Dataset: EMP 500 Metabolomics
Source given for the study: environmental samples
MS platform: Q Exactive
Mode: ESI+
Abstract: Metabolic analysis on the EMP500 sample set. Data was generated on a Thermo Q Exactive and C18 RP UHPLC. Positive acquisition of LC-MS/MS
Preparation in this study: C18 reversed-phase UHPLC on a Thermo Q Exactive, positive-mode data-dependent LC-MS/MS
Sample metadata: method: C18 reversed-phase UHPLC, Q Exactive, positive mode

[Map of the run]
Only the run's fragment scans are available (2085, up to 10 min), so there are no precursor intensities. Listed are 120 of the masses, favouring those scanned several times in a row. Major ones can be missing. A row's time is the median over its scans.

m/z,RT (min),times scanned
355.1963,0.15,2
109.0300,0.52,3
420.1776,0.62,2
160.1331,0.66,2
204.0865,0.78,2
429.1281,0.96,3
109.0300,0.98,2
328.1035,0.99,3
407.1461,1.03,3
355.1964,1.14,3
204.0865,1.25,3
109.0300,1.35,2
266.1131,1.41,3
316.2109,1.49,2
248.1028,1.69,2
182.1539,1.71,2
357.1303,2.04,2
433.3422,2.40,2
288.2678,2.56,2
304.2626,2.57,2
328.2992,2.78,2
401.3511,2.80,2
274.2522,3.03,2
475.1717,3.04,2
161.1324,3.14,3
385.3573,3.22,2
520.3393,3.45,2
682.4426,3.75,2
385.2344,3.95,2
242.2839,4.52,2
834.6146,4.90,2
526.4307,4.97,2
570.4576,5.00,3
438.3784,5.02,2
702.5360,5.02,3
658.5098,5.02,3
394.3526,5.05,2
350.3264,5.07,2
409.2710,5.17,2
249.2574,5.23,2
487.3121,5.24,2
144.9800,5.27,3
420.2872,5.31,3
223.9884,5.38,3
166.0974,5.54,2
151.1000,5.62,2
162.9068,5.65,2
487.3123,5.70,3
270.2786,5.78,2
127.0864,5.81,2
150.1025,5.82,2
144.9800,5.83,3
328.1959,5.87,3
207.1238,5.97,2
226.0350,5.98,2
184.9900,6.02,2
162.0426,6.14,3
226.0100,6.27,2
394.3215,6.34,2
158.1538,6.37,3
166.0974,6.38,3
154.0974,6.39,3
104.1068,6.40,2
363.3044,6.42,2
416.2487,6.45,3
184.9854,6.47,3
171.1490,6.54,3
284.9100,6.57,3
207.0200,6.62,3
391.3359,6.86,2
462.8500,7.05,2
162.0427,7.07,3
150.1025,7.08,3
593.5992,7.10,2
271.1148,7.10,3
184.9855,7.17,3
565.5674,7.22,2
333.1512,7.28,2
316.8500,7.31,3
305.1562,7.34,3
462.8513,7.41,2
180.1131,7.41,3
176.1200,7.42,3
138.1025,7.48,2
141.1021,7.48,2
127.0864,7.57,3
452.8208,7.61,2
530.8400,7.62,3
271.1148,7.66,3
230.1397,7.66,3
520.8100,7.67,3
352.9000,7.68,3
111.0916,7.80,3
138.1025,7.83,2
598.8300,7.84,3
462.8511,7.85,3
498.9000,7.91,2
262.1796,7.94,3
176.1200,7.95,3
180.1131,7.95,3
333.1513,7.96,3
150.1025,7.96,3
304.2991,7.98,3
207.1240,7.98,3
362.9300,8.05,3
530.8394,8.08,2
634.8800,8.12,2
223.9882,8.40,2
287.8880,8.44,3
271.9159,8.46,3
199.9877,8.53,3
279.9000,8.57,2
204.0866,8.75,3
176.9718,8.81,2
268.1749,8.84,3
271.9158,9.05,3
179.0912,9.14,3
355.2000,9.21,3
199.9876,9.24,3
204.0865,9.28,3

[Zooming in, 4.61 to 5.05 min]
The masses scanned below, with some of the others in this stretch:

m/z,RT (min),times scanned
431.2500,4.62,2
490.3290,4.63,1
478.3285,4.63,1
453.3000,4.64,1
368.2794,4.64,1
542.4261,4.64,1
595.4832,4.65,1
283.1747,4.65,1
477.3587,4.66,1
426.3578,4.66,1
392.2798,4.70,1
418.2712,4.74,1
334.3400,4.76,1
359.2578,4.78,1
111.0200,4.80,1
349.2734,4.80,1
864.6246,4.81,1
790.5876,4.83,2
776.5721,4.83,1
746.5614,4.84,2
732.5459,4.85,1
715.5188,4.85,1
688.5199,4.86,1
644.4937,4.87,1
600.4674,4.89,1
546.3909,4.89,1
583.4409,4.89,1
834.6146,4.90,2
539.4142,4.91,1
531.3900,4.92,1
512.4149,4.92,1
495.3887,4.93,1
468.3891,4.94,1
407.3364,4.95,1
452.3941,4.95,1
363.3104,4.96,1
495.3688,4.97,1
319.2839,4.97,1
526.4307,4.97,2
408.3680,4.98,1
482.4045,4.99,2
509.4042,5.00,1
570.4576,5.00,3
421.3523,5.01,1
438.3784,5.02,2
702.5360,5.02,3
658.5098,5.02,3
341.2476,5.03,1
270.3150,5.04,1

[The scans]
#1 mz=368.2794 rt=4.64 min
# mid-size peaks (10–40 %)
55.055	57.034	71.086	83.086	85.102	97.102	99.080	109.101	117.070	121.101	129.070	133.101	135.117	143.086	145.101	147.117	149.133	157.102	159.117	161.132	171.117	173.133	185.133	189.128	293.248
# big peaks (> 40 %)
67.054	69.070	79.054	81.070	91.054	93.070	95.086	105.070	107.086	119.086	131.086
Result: Likely formula C21H34O4 ([M+NH4]+, ion C21H38NO4+).
Fragment ions: 55.055 C4H7+; 57.034 C3H5O+; 67.054 C5H7+; 69.070 C5H9+; 71.086 C5H11+; 79.054 C6H7+; 81.070 C6H9+; 83.086 C6H11+; 85.102 C6H13+; 91.054 C7H7+; 93.070 C7H9+; 95.086 C7H11+; 97.102 C7H13+; 99.080 C6H11O+; 105.070 C8H9+; 107.086 C8H11+; 109.101 C8H13+; 117.070 C9H9+; 119.086 C9H11+; 121.101 C9H13+; 129.070 C10H9+; 131.086 C10H11+; 133.101 C10H13+; 135.117 C10H15+; 143.086 C11H11+; 145.101 C11H13+; 147.117 C11H15+; 149.133 C11H17+; 159.117 C12H15+; 161.132 C12H17+; 171.117 C13H15+; 185.133 C14H17+; 189.128 C13H17O+; 293.248 C19H33O2+

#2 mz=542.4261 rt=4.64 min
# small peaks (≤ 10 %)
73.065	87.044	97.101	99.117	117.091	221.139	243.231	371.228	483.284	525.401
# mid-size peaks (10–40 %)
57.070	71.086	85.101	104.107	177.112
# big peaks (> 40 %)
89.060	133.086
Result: Ion formula C27H60NO9+; adduct and structure open. Likely class: Organooxygen compounds.
Fragment ions: 57.070 C4H9+; 71.086 C5H11+; 73.065 C4H9O+; 85.101 C6H13+; 87.044 C4H7O2+; 89.060 C4H9O2+; 117.091 C6H13O2+; 133.086 C6H13O3+; 177.112 C8H17O4+; 371.228 C16H35O9+; 525.401 C27H57O9+

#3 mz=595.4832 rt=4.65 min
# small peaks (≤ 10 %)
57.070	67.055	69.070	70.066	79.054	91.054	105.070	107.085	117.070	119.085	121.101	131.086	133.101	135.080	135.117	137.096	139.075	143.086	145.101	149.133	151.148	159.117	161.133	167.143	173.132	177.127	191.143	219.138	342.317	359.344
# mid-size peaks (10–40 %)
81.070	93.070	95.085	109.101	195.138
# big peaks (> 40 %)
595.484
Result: Low-mass fragments fit 173.132 C13H17+, 161.133 C12H17+, 159.117 C12H15+, 151.148 C11H19+, 149.133 C11H17+, 145.101 C11H13+, 143.086 C11H11+, 137.096 C9H13O+, 135.117 C10H15+, 133.101 C10H13+, 131.086 C10H11+, 121.101 C9H13+, 119.085 C9H11+, 117.070 C9H9+, 109.101 C8H13+, 107.085 C8H11+, 105.070 C8H9+, 95.085 C7H11+, 93.070 C7H9+, 91.054 C7H7+, 81.070 C6H9+, 79.054 C6H7+, 70.066 C4H8N+, 69.070 C5H9+, 67.055 C5H7+, 57.070 C4H9+. Possible markers: 91.054 (benzyl or tropylium). Candidate ion formulas, none certain: C38H63N2O3+, score 0.34.

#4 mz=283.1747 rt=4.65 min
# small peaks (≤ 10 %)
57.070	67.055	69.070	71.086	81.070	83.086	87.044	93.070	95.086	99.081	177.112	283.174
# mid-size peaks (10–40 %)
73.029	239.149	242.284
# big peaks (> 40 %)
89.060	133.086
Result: Ion formula C12H27O7+; adduct and structure open. Likely class: Organooxygen compounds.
Fragment ions: 57.070 C4H9+; 67.055 C5H7+; 69.070 C5H9+; 71.086 C5H11+; 73.029 C3H5O2+; 81.070 C6H9+; 87.044 C4H7O2+; 89.060 C4H9O2+; 95.086 C7H11+; 99.081 C6H11O+; 133.086 C6H13O3+; 177.112 C8H17O4+; 239.149 C10H23O6+; 283.174 C12H27O7+ (precursor)

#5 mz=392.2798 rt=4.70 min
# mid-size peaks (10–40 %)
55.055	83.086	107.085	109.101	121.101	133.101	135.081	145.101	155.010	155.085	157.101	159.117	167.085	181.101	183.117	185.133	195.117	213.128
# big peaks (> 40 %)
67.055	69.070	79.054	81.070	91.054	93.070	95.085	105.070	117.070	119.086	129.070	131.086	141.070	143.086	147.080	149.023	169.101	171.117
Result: Likely formula C23H34O4 ([M+NH4]+, ion C23H38NO4+).
Fragment ions: 55.055 C4H7+; 67.055 C5H7+; 69.070 C5H9+; 79.054 C6H7+; 81.070 C6H9+; 83.086 C6H11+; 91.054 C7H7+; 93.070 C7H9+; 95.085 C7H11+; 105.070 C8H9+; 107.085 C8H11+; 109.101 C8H13+; 117.070 C9H9+; 119.086 C9H11+; 121.101 C9H13+; 129.070 C10H9+; 131.086 C10H11+; 133.101 C10H13+; 135.081 C9H11O+; 141.070 C11H9+; 143.086 C11H11+; 145.101 C11H13+; 147.080 C10H11O+; 149.023 C8H5O3+; 155.085 C12H11+; 157.101 C12H13+; 159.117 C12H15+; 167.085 C13H11+; 169.101 C13H13+; 171.117 C13H15+; 181.101 C14H13+; 183.117 C14H15+; 185.133 C14H17+; 195.117 C15H15+; 213.128 C15H17O+

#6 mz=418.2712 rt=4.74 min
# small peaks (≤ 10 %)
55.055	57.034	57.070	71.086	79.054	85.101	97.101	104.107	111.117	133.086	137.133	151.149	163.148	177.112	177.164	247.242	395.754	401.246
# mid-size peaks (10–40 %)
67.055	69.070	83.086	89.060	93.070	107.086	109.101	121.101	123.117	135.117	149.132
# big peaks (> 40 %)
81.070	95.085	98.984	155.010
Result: Low-mass fragments fit 163.148 C12H19+, 151.149 C11H19+, 149.132 C11H17+, 137.133 C10H17+, 135.117 C10H15+, 133.086 C6H13O3+, 123.117 C9H15+, 121.101 C9H13+, 109.101 C8H13+, 107.086 C8H11+, 97.101 C7H13+, 95.085 C7H11+, 93.070 C7H9+, 89.060 C4H9O2+, 83.086 C6H11+, 81.070 C6H9+, 79.054 C6H7+, 71.086 C5H11+, 69.070 C5H9+, 67.055 C5H7+, 57.070 C4H9+, 55.055 C4H7+. Candidate ion formulas, none certain: C21H41NO5P+, score 0.23.

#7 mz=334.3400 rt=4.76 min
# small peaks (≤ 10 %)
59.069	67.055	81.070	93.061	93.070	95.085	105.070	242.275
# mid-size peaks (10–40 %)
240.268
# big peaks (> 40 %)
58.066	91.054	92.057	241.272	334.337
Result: Low-mass fragments fit 91.054 C7H7+, 58.066 C3H8N+. Possible markers: 91.054 (benzyl or tropylium).

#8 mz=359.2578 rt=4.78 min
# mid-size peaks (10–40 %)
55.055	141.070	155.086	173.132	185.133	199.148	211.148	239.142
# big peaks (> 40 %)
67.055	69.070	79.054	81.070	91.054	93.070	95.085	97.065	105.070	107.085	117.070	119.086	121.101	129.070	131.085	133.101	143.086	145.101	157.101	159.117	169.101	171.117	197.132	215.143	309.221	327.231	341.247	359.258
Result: Ion formula C23H35O3+; adduct and structure open.
Fragment ions: 55.055 C4H7+; 67.055 C5H7+; 69.070 C5H9+; 79.054 C6H7+; 81.070 C6H9+; 91.054 C7H7+; 93.070 C7H9+; 95.085 C7H11+; 97.065 C6H9O+; 105.070 C8H9+; 107.085 C8H11+; 117.070 C9H9+; 119.086 C9H11+; 121.101 C9H13+; 129.070 C10H9+; 131.085 C10H11+; 133.101 C10H13+; 141.070 C11H9+; 143.086 C11H11+; 145.101 C11H13+; 155.086 C12H11+; 157.101 C12H13+; 159.117 C12H15+; 169.101 C13H13+; 171.117 C13H15+; 173.132 C13H17+; 185.133 C14H17+; 197.132 C15H17+; 199.148 C15H19+; 211.148 C16H19+; 215.143 C15H19O+; 309.221 C22H29O+; 327.231 C22H31O2+; 341.247 C23H33O2+; 359.258 C23H35O3+ (precursor)

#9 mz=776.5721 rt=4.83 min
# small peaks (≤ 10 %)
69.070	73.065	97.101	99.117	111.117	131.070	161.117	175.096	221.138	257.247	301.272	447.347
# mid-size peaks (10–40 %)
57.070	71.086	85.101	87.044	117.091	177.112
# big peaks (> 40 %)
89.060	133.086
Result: Likely formula C38H78O14 ([M+NH4]+, ion C38H82NO14+). Likely class: Organooxygen compounds.
Fragment ions: 57.070 C4H9+; 71.086 C5H11+; 73.065 C4H9O+; 85.101 C6H13+; 87.044 C4H7O2+; 89.060 C4H9O2+; 117.091 C6H13O2+; 133.086 C6H13O3+; 177.112 C8H17O4+; 257.247 C16H33O2+
Ranked candidates for C38H78O14 [M+NH4]+: CCCCCCCCCCCCOCCOCCOCCOCCOCCOCCOCCOCCOCCOCCOCCOCCOCCO 47%; not listed 53%

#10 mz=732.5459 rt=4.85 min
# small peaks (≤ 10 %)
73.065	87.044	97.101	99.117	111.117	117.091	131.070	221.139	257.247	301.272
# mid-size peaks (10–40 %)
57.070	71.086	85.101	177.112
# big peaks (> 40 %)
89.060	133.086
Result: Likely formula C36H74O13 ([M+NH4]+, ion C36H78NO13+). Likely class: Organooxygen compounds.
Fragment ions: 57.070 C4H9+; 71.086 C5H11+; 73.065 C4H9O+; 85.101 C6H13+; 87.044 C4H7O2+; 89.060 C4H9O2+; 117.091 C6H13O2+; 133.086 C6H13O3+; 177.112 C8H17O4+; 257.247 C16H33O2+
Ranked candidates for C36H74O13 [M+NH4]+: CCCCCCCCCCCCOCCOCCOCCOCCOCCOCCOCCOCCOCCOCCOCCOCCO 46%; not listed 54%

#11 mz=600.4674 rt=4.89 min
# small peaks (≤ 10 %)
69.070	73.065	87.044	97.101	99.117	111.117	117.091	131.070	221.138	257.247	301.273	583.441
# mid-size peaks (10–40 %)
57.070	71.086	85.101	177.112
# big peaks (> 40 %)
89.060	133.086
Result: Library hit: Polidocanol; C30H62O10; [M+NH4]+; CCCCCCCCCCCCOCCOCCOCCOCCOCCOCCOCCOCCOCCO. Branching and double-bond position are not determined by this spectrum. Compound class: Organic oxygen compounds > Organooxygen compounds.
Fragment ions: 57.070 C4H9+; 69.070 C5H9+; 71.086 C5H11+; 73.065 C4H9O+; 85.101 C6H13+; 87.044 C4H7O2+; 89.060 C4H9O2+; 97.101 C7H13+; 99.117 C7H15+; 111.117 C8H15+; 117.091 C6H13O2+; 131.070 C6H11O3+; 133.086 C6H13O3+; 177.112 C8H17O4+; 221.138 C10H21O5+; 257.247 C16H33O2+; 301.273 C18H37O3+; 583.441 C30H63O10+

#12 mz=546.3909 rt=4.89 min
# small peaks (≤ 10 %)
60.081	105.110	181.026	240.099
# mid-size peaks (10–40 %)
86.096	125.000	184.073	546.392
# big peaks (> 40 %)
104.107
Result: A weak lead: LPC O-21:3, C29H56NO6P, [M+H]+.
Fragment ions: 60.081 C3H10N+; 86.096 C5H12N+; 104.107 C5H14NO+; 125.000 C2H6O4P+; 181.026 C5H10O5P+; 184.073 C5H15NO4P+; 240.099 C8H19NO5P+; 546.392 C29H57NO6P+ (precursor)

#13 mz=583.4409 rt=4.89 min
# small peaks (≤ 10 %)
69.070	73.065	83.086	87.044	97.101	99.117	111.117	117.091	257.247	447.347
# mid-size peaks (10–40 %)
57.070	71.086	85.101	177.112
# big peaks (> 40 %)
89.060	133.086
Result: Comes out with scan 11, and together they fit one molecule, C30H62O10, as [M+NH4]+ there and [M+H]+ here. [M+H]+ of C30H62O10; probably Polidocanol, CCCCCCCCCCCCOCCOCCOCCOCCOCCOCCOCCOCCOCCO or a near isomer. Likely class: Organooxygen compounds.
Fragment ions: 57.070 C4H9+; 71.086 C5H11+; 73.065 C4H9O+; 85.101 C6H13+; 87.044 C4H7O2+; 89.060 C4H9O2+; 117.091 C6H13O2+; 133.086 C6H13O3+; 177.112 C8H17O4+

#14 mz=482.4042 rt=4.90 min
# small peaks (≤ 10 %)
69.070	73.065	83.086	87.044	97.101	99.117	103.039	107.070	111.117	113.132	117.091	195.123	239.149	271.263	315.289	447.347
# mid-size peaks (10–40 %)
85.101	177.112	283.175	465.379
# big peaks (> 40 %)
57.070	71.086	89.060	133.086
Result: Likely formula C25H52O7 ([M+NH4]+, ion C25H56NO7+). Likely class: Organooxygen compounds.
Fragment ions: 57.070 C4H9+; 71.086 C5H11+; 85.101 C6H13+; 103.039 C4H7O3+; 283.175 C12H27O7+; 465.379 C25H53O7+

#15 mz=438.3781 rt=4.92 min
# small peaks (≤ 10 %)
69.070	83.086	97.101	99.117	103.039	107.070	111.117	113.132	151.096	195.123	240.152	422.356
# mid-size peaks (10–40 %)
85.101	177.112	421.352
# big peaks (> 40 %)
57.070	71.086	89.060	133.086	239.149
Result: Likely formula C23H48O6 ([M+NH4]+, ion C23H52NO6+). Likely class: Organooxygen compounds.
Fragment ions: 57.070 C4H9+; 71.086 C5H11+; 85.101 C6H13+; 151.096 C6H15O4+; 195.123 C8H19O5+; 239.149 C10H23O6+; 421.352 C23H49O6+

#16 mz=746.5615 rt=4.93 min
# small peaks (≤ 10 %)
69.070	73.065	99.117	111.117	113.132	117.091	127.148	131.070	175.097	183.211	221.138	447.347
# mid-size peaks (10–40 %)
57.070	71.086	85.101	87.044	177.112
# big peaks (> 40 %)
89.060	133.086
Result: Likely formula C37H76O13 ([M+NH4]+, ion C37H80NO13+). Likely class: Organooxygen compounds.
Fragment ions: 57.070 C4H9+; 71.086 C5H11+; 73.065 C4H9O+; 85.101 C6H13+; 87.044 C4H7O2+; 89.060 C4H9O2+; 117.091 C6H13O2+; 133.086 C6H13O3+; 177.112 C8H17O4+

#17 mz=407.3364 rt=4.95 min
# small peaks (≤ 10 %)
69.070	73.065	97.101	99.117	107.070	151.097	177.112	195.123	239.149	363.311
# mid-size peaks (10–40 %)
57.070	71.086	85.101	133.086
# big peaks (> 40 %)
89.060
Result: Level 2: Laureth-5 | C22H46O6 | [M+H]+ | O(CCOCCCCCCCCCCCC)CCOCCOCCOCCO The spectrum does not place double bonds or branches. (Organic oxygen compounds / Organooxygen compounds).
Fragment ions: 57.070 C4H9+; 69.070 C5H9+; 71.086 C5H11+; 73.065 C4H9O+; 85.101 C6H13+; 97.101 C7H13+; 99.117 C7H15+; 151.097 C6H15O4+; 195.123 C8H19O5+; 239.149 C10H23O6+

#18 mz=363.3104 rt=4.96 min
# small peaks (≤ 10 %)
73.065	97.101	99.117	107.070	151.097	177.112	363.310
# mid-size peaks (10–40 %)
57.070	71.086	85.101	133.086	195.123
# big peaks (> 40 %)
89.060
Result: Putatively 3,6,9,12-Tetraoxatetracosan-1-ol (C20H42O5, [M+H]+): CCCCCCCCCCCCOCCOCCOCCOCCO Chain isomers are possible.
Fragment ions: 57.070 C4H9+; 71.086 C5H11+; 73.065 C4H9O+; 85.101 C6H13+; 97.101 C7H13+; 99.117 C7H15+; 107.070 C4H11O3+; 151.097 C6H15O4+; 195.123 C8H19O5+; 363.310 C20H43O5+ (precursor)

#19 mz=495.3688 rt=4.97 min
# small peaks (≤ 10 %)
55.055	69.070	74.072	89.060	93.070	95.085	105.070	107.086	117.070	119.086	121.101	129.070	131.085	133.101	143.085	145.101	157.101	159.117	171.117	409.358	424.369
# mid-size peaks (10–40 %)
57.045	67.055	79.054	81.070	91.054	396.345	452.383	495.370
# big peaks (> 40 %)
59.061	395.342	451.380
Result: Losses from the precursor: CO2 to 451.380. Low-mass fragments fit 131.085 C10H11+, 119.086 C9H11+, 107.086 C8H11+, 105.070 C8H9+, 95.085 C7H11+, 93.070 C7H9+, 91.054 C7H7+, 81.070 C6H9+, 79.054 C6H7+, 74.072 C2H8N3+, 67.055 C5H7+, 59.061 C2H7N2+, 57.045 C2H5N2+. Candidate ion formulas, none certain: C30H47N4O2+, score 0.08.

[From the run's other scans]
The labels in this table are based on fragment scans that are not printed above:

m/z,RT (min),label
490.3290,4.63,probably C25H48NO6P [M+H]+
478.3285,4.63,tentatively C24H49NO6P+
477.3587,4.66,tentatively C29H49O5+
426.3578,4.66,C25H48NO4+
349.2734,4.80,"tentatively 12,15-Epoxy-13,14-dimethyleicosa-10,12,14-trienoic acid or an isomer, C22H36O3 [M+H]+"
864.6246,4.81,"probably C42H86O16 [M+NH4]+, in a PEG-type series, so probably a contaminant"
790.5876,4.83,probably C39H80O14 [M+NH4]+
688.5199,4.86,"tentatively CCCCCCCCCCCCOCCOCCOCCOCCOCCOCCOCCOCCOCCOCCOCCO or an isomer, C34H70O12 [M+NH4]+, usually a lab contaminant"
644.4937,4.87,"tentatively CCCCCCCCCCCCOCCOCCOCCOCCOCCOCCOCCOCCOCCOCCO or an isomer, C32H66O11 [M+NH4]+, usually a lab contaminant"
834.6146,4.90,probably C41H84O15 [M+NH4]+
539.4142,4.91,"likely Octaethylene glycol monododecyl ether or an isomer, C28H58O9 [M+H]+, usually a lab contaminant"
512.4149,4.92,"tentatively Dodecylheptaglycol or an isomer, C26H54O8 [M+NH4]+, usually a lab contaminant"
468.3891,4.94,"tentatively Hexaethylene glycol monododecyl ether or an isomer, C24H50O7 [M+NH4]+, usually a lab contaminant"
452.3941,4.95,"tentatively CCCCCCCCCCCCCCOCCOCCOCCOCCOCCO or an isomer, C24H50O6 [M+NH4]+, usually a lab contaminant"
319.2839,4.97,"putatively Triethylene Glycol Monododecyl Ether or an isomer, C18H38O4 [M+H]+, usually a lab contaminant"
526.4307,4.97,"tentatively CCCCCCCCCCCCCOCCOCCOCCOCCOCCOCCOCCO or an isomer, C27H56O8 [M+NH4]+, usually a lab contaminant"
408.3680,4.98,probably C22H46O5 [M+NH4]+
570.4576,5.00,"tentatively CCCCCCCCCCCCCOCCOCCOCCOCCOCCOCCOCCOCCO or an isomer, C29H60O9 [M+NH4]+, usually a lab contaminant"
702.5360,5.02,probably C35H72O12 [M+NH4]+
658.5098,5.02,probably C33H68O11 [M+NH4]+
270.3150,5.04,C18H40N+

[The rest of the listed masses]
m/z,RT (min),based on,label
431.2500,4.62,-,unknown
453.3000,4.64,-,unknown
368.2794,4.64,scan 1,probably C21H34O4 [M+NH4]+
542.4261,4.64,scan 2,C27H60NO9+
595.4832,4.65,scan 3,unknown
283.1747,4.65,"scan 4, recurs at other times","C12H27O7+ (perhaps background, or a peak's tail)"
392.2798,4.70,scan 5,probably C23H34O4 [M+NH4]+
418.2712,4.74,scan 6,unknown
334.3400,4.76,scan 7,unknown
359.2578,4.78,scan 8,C23H35O3+
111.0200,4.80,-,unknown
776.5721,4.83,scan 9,"probably C38H78O14 [M+NH4]+, in a PEG-type series, so probably a contaminant"
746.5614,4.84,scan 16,probably C37H76O13 [M+NH4]+
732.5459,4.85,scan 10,"probably C36H74O13 [M+NH4]+, in a PEG-type series, so probably a contaminant"
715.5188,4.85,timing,"probably [M+H]+ of the molecule that gives 732.5459 (C36H74O13), in a PEG-type series, so probably a contaminant"
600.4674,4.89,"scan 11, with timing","probably [M+NH4]+ of the molecule that gives 583.4409 (likely Polidocanol or an isomer), usually a lab contaminant"
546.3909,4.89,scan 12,"tentatively LPC O-21:3, C29H56NO6P [M+H]+"
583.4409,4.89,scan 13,"likely Polidocanol or an isomer, C30H62O10 [M+H]+, usually a lab contaminant"
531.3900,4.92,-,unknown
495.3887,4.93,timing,"probably [M+H]+ of the molecule that gives 512.4149 (tentatively Dodecylheptaglycol or an isomer), usually a lab contaminant"
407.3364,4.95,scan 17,"putatively Laureth-5 or an isomer, C22H46O6 [M+H]+, usually a lab contaminant"
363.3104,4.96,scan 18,"putatively 3,6,9,12-Tetraoxatetracosan-1-ol or an isomer, C20H42O5 [M+H]+, usually a lab contaminant"
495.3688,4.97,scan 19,unknown
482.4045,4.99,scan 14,"probably C25H52O7 [M+NH4]+, in a PEG-type series, so probably a contaminant"
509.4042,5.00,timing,"probably [M+H]+ of the molecule that gives 526.4307 (tentatively CCCCCCCCCCCCCOCCOCCOCCOCCOCCOCCOCCO or an isomer), usually a lab contaminant"
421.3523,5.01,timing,"probably [M+H]+ of the molecule that gives 438.3784 (C23H48O6), in a PEG-type series, so probably a contaminant"
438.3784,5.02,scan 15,"probably C23H48O6 [M+NH4]+, in a PEG-type series, so probably a contaminant"
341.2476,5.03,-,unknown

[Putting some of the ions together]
- At 4.85 min, 2 masses probably come from one molecule, C36H74O13, in a PEG-type series, so probably a contaminant: 732.5459 [M+NH4]+ and 715.5188 [M+H]+.
- At 4.89 min, 2 masses probably come from one molecule, likely Polidocanol or an isomer (C30H62O10), usually a lab contaminant: 583.4409 [M+H]+ and 600.4674 [M+NH4]+.
- At 4.92 min, 2 masses probably come from one molecule, tentatively Dodecylheptaglycol or an isomer (C26H54O8), usually a lab contaminant: 512.4149 [M+NH4]+ and 495.3887 [M+H]+.
- At 4.97 min, 2 masses probably come from one molecule, tentatively CCCCCCCCCCCCCOCCOCCOCCOCCOCCOCCOCCO or an isomer (C27H56O8), usually a lab contaminant: 526.4307 [M+NH4]+ and 509.4042 [M+H]+.
- At 5.02 min, 2 masses probably come from one molecule, C23H48O6, in a PEG-type series, so probably a contaminant: 438.3784 [M+NH4]+ and 421.3523 [M+H]+.